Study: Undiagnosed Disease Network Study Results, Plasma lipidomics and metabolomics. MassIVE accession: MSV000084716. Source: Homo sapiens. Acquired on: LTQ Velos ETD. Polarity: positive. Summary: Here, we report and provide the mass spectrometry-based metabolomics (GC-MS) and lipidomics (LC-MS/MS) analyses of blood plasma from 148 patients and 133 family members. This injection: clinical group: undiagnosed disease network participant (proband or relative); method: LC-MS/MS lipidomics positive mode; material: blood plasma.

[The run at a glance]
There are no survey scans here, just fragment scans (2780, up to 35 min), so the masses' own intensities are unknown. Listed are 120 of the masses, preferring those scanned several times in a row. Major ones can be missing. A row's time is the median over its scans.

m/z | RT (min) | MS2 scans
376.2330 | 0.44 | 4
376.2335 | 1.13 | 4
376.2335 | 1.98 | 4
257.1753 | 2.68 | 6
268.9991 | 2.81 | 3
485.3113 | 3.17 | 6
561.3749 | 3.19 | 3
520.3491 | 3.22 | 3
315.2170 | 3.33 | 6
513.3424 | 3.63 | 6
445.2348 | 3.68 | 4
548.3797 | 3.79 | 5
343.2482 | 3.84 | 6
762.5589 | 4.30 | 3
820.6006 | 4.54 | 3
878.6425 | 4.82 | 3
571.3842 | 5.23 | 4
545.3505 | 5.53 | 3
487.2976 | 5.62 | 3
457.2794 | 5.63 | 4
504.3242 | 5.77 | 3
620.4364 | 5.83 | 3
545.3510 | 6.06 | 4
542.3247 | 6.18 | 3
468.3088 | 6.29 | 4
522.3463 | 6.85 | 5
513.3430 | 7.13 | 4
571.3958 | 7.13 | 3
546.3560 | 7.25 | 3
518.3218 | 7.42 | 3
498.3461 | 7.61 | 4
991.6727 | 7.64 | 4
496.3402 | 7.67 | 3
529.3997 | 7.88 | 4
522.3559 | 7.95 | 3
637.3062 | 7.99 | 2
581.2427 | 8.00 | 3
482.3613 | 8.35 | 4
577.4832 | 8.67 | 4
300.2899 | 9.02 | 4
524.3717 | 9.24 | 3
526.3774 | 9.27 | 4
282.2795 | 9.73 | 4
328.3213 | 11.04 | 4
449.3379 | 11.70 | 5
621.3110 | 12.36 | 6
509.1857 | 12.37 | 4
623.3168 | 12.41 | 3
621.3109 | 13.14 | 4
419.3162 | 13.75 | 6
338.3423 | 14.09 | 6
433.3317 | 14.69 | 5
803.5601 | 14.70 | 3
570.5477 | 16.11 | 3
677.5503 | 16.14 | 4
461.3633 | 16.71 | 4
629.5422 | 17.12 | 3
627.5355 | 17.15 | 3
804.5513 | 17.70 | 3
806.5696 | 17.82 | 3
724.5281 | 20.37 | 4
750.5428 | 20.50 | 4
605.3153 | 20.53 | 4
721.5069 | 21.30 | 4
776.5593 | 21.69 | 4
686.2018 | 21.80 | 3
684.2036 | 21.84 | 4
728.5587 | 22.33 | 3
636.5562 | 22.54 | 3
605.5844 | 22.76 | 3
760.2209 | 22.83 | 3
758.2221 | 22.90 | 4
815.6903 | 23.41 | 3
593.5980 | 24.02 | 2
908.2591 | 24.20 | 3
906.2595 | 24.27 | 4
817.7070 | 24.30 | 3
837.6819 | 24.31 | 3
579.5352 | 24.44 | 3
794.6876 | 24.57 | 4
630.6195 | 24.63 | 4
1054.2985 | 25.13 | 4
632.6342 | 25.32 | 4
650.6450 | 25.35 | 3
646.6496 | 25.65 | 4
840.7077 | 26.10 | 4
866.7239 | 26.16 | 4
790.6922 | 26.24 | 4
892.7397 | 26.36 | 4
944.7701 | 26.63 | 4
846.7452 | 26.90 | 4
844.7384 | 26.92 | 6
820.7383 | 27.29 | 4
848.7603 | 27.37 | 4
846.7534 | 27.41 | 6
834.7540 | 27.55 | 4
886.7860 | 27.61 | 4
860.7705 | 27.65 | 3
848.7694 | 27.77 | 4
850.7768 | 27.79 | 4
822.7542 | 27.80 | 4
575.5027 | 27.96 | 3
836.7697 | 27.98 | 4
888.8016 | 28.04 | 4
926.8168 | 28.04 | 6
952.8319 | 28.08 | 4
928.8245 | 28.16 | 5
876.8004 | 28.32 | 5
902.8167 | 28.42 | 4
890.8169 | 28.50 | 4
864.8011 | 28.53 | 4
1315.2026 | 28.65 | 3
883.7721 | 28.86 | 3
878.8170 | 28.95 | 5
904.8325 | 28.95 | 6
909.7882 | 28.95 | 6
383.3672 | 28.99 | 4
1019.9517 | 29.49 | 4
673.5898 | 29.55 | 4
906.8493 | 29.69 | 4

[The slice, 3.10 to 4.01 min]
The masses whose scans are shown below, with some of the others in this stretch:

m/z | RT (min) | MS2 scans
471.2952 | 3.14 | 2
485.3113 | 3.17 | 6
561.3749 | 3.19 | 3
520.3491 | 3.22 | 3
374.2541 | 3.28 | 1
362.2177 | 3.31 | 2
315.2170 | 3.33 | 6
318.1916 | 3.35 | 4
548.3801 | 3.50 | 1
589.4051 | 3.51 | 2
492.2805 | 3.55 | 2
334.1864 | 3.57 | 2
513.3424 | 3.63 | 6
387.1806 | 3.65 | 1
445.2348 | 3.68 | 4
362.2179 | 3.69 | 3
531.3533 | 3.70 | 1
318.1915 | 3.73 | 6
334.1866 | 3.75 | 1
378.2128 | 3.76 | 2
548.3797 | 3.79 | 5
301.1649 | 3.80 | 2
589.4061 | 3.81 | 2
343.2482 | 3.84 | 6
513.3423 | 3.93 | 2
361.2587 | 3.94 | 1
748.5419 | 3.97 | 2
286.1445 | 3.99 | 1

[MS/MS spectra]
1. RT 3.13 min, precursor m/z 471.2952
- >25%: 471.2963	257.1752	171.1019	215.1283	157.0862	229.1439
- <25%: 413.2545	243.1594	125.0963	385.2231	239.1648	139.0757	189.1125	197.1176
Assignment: Best ion formula, uncertain: C25H43O8+.
Annotated peaks: 471.2963 C25H43O8+ precursor; 413.2545 C22H37O7+ (C3H6O lost); 385.2231 C20H33O7+ (C5H10O lost); 257.1752 C14H25O4+; 243.1594 C13H23O4+; 239.1648 C14H23O3+; 229.1439 C12H21O4+; 215.1283 C11H19O4+; 197.1176 C11H17O3+; 189.1125 C9H17O4+; 171.1019 C9H15O3+; 157.0862 C8H13O3+; 139.0757 C8H11O2+; 125.0963 C8H13O+

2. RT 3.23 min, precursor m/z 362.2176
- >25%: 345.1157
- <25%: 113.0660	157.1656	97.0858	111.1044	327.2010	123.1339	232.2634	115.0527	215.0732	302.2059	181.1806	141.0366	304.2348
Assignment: Ion formula C17H32NO7+; adduct and structure open. This scan alone may not settle the call. Some main peaks are unassigned, so the spectrum may be mixed.

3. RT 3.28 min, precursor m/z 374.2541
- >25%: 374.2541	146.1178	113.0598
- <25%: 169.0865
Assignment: Ranked ion formulas (unconfirmed): C19H36NO6+ 0.89. If C19H36NO6+: assigned ions: 146.1178 C7H16NO2+, 113.0598 C6H9O2+.

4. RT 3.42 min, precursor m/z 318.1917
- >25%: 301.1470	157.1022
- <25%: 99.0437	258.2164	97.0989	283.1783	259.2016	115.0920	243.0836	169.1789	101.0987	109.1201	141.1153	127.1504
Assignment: Ion formula C15H28NO6+; adduct and structure open. This scan alone may not settle the call.

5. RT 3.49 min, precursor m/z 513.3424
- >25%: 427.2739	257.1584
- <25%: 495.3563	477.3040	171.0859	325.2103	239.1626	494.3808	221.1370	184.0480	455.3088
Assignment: Best ion formula, uncertain: C28H49O8+. This scan alone may not settle the call. Some main peaks are unassigned, so the spectrum may be mixed.

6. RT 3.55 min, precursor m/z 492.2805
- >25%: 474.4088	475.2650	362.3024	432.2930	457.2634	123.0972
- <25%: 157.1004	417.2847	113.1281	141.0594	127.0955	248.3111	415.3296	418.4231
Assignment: Ion formula C23H42NO10+; adduct and structure open. This scan alone may not settle the call.

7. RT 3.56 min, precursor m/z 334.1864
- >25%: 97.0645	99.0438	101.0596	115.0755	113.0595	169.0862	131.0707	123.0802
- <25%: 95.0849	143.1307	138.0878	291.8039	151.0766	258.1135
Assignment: Likely formula C15H24O7 ([M+NH4]+, ion C15H28NO7+). This scan alone may not settle the call.
Annotated peaks: 169.0862 C9H13O3+; 131.0707 C6H11O3+; 123.0802 C8H11O+; 115.0755 C6H11O2+; 113.0595 C6H9O2+; 101.0596 C5H9O2+; 99.0438 C5H7O2+; 97.0645 C6H9O+; 95.0849 C7H11+

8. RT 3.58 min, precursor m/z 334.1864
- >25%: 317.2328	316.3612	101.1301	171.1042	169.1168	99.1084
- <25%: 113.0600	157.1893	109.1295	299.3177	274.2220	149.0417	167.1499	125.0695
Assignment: Ion formula C15H28NO7+; adduct and structure open. This scan alone may not settle the call.

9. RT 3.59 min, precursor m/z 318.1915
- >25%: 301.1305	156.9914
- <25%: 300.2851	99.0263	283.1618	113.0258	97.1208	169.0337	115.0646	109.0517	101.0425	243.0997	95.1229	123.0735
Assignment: Ion formula C15H28NO6+; adduct and structure open. This scan alone may not settle the call. Some main peaks are unassigned, so the spectrum may be mixed.

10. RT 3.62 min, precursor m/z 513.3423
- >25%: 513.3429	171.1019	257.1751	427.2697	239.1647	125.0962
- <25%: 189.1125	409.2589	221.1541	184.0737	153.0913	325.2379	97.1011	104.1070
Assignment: Best ion formula, uncertain: C28H49O8+.
Annotated peaks: 513.3429 C28H49O8+ precursor; 427.2697 C23H39O7+ (C5H10O lost); 409.2589 C23H37O6+; 325.2379 C19H33O4+; 257.1751 C14H25O4+; 239.1647 C14H23O3+; 221.1541 C14H21O2+; 189.1125 C9H17O4+; 171.1019 C9H15O3+; 153.0913 C9H13O2+; 125.0962 C8H13O+; 97.1011 C7H13+

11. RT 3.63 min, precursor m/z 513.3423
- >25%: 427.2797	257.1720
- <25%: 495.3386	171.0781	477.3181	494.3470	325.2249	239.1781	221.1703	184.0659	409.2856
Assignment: Best ion formula, uncertain: C28H49O8+. This scan alone may not settle the call. Some main peaks are unassigned, so the spectrum may be mixed.

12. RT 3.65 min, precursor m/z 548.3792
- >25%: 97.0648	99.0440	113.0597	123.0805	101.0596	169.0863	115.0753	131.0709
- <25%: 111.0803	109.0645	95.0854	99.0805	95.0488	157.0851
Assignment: Best ion formula, uncertain: C28H54NO9+.
Annotated peaks: 169.0863 C9H13O3+; 157.0851 C8H13O3+; 131.0709 C6H11O3+; 123.0805 C8H11O+; 115.0753 C6H11O2+; 113.0597 C6H9O2+; 111.0803 C7H11O+; 109.0645 C7H9O+; 101.0596 C5H9O2+; 99.0805 C6H11O+; 99.0440 C5H7O2+; 97.0648 C6H9O+; 95.0854 C7H11+; 95.0488 C6H7O+

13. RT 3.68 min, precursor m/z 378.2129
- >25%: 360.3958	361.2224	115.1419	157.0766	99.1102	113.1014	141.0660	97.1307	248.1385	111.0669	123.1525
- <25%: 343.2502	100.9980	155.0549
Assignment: Small ions: 157.0766 C10H9N2+, 141.0660 C6H9N2O2+.

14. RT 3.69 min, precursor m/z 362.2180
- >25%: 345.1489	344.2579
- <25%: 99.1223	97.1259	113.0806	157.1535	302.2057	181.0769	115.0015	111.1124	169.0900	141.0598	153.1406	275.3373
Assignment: Best ion formula, uncertain: C17H32NO7+. This scan alone may not settle the call. Some main peaks are unassigned, so the spectrum may be mixed.

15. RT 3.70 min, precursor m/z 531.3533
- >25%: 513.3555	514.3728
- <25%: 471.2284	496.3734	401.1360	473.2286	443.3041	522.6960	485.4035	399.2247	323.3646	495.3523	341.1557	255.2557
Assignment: Best ion formula, uncertain: C28H51O9+. Another ion of the same compound would help confirm this. Some main peaks are unassigned, so the spectrum may be mixed.

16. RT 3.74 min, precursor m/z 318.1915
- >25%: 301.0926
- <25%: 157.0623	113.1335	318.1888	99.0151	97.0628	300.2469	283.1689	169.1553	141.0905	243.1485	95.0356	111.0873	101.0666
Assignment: Ion formula C15H28NO6+; adduct and structure open. This scan alone may not settle the call. Some main peaks are unassigned, so the spectrum may be mixed.

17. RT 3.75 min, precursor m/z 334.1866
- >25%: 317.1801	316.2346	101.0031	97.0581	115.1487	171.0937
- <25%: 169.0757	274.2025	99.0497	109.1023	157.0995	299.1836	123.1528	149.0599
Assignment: Ion formula C15H28NO7+; adduct and structure open. This scan alone may not settle the call.

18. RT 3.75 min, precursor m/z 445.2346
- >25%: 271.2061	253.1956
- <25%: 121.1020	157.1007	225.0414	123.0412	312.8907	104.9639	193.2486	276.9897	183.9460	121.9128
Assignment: Small ions: 121.1020 C9H13+. Ranked ion formulas (unconfirmed): C24H33N2O6+ 0.12.

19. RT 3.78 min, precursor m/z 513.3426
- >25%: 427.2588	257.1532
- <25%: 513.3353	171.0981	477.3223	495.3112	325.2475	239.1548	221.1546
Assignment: Best ion formula, uncertain: C28H49O8+. This scan alone may not settle the call. Some main peaks are unassigned, so the spectrum may be mixed.

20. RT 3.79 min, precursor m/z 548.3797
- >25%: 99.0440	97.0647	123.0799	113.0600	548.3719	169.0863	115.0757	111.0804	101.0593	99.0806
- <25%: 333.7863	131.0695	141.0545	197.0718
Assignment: Ranked ion formulas (unconfirmed): C28H54NO9+ 0.61. If C28H54NO9+: peaks explained: 169.0863 C9H13O3+, 141.0545 C7H9O3+, 131.0695 C6H11O3+, 123.0799 C8H11O+, 115.0757 C6H11O2+, 113.0600 C6H9O2+, 111.0804 C7H11O+, 101.0593 C5H9O2+, 99.0806 C6H11O+, 99.0440 C5H7O2+, 97.0647 C6H9O+.

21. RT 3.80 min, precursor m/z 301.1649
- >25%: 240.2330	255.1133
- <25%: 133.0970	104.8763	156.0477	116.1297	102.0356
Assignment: Best ion formula, uncertain: C15H25O6+. Another ion of the same compound would help confirm this.

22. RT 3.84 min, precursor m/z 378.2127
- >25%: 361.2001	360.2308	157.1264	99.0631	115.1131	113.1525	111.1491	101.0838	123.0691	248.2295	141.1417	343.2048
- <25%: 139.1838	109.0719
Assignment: Not annotated.

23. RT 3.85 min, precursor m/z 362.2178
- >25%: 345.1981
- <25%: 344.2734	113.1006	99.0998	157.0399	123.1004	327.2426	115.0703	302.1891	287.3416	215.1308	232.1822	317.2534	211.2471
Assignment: Ion formula C17H32NO7+; adduct and structure open. This scan alone may not settle the call. Some main peaks are unassigned, so the spectrum may be mixed.

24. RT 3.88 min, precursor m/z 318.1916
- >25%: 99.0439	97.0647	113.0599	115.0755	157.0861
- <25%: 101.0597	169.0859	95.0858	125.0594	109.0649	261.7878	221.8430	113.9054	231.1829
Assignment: Likely formula C15H24O6 ([M+NH4]+, ion C15H28NO6+).
Annotated peaks: 169.0859 C9H13O3+; 157.0861 C8H13O3+; 125.0594 C7H9O2+; 115.0755 C6H11O2+; 113.0599 C6H9O2+; 109.0649 C7H9O+; 101.0597 C5H9O2+; 99.0439 C5H7O2+; 97.0647 C6H9O+; 95.0858 C7H11+

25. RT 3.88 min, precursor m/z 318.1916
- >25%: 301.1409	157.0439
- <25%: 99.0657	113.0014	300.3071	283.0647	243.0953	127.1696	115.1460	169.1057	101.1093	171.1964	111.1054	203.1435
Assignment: Ion formula C15H28NO6+; adduct and structure open. This scan alone may not settle the call. Some main peaks are unassigned, so the spectrum may be mixed.

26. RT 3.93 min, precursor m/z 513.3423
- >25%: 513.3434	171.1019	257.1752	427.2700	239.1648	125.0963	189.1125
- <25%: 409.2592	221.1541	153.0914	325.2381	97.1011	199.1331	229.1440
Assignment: Best ion formula, uncertain: C28H49O8+.
Annotated peaks: 513.3434 C28H49O8+ precursor; 427.2700 C23H39O7+ (C5H10O lost); 409.2592 C23H37O6+; 325.2381 C19H33O4+; 257.1752 C14H25O4+; 239.1648 C14H23O3+; 229.1440 C12H21O4+; 221.1541 C14H21O2+; 199.1331 C11H19O3+; 189.1125 C9H17O4+; 171.1019 C9H15O3+; 153.0914 C9H13O2+; 125.0963 C8H13O+; 97.1011 C7H13+

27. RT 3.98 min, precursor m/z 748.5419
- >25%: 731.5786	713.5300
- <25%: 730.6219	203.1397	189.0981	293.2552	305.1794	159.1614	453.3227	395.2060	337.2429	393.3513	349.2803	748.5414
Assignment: Best ion formula, uncertain: C36H78NO14+. This scan alone may not settle the call. Some main peaks are unassigned, so the spectrum may be mixed.

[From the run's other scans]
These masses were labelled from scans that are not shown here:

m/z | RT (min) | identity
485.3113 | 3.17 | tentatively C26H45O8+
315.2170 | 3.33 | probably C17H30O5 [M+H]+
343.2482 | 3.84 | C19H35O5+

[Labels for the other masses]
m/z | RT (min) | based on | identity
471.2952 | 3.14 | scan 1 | tentatively C25H43O8+
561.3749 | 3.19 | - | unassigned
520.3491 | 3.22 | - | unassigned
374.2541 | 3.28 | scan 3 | unassigned
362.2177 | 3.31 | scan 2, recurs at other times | probably C17H32NO7+ (the spectrum may be mixed) (perhaps background, or a peak's tail)
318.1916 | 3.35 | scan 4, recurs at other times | probably C15H28NO6+ (perhaps background, or a peak's tail)
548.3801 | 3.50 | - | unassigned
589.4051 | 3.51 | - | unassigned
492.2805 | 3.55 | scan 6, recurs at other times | probably C23H42NO10+ (perhaps background, or a peak's tail)
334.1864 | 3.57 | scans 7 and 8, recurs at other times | probably C15H24O7 [M+NH4]+ (perhaps background, or a peak's tail)
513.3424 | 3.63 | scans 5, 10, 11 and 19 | tentatively C28H49O8+ (the spectrum may be mixed)
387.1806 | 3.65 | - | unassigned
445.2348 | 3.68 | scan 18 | unassigned
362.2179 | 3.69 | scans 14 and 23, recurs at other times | tentatively C17H32NO7+ (the spectrum may be mixed) (perhaps background, or a peak's tail)
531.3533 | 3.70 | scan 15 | tentatively C28H51O9+ (the spectrum may be mixed)
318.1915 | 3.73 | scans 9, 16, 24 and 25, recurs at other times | probably C15H24O6 [M+NH4]+ (perhaps background, or a peak's tail)
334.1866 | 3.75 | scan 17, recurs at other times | probably C15H28NO7+ (perhaps background, or a peak's tail)
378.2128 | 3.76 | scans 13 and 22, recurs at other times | unassigned (perhaps background, or a peak's tail)
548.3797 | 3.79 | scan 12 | tentatively C28H54NO9+
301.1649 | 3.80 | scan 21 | tentatively C15H25O6+
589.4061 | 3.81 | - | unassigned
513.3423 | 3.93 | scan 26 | tentatively C28H49O8+
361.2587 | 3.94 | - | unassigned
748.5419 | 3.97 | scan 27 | tentatively C36H78NO14+ (the spectrum may be mixed)
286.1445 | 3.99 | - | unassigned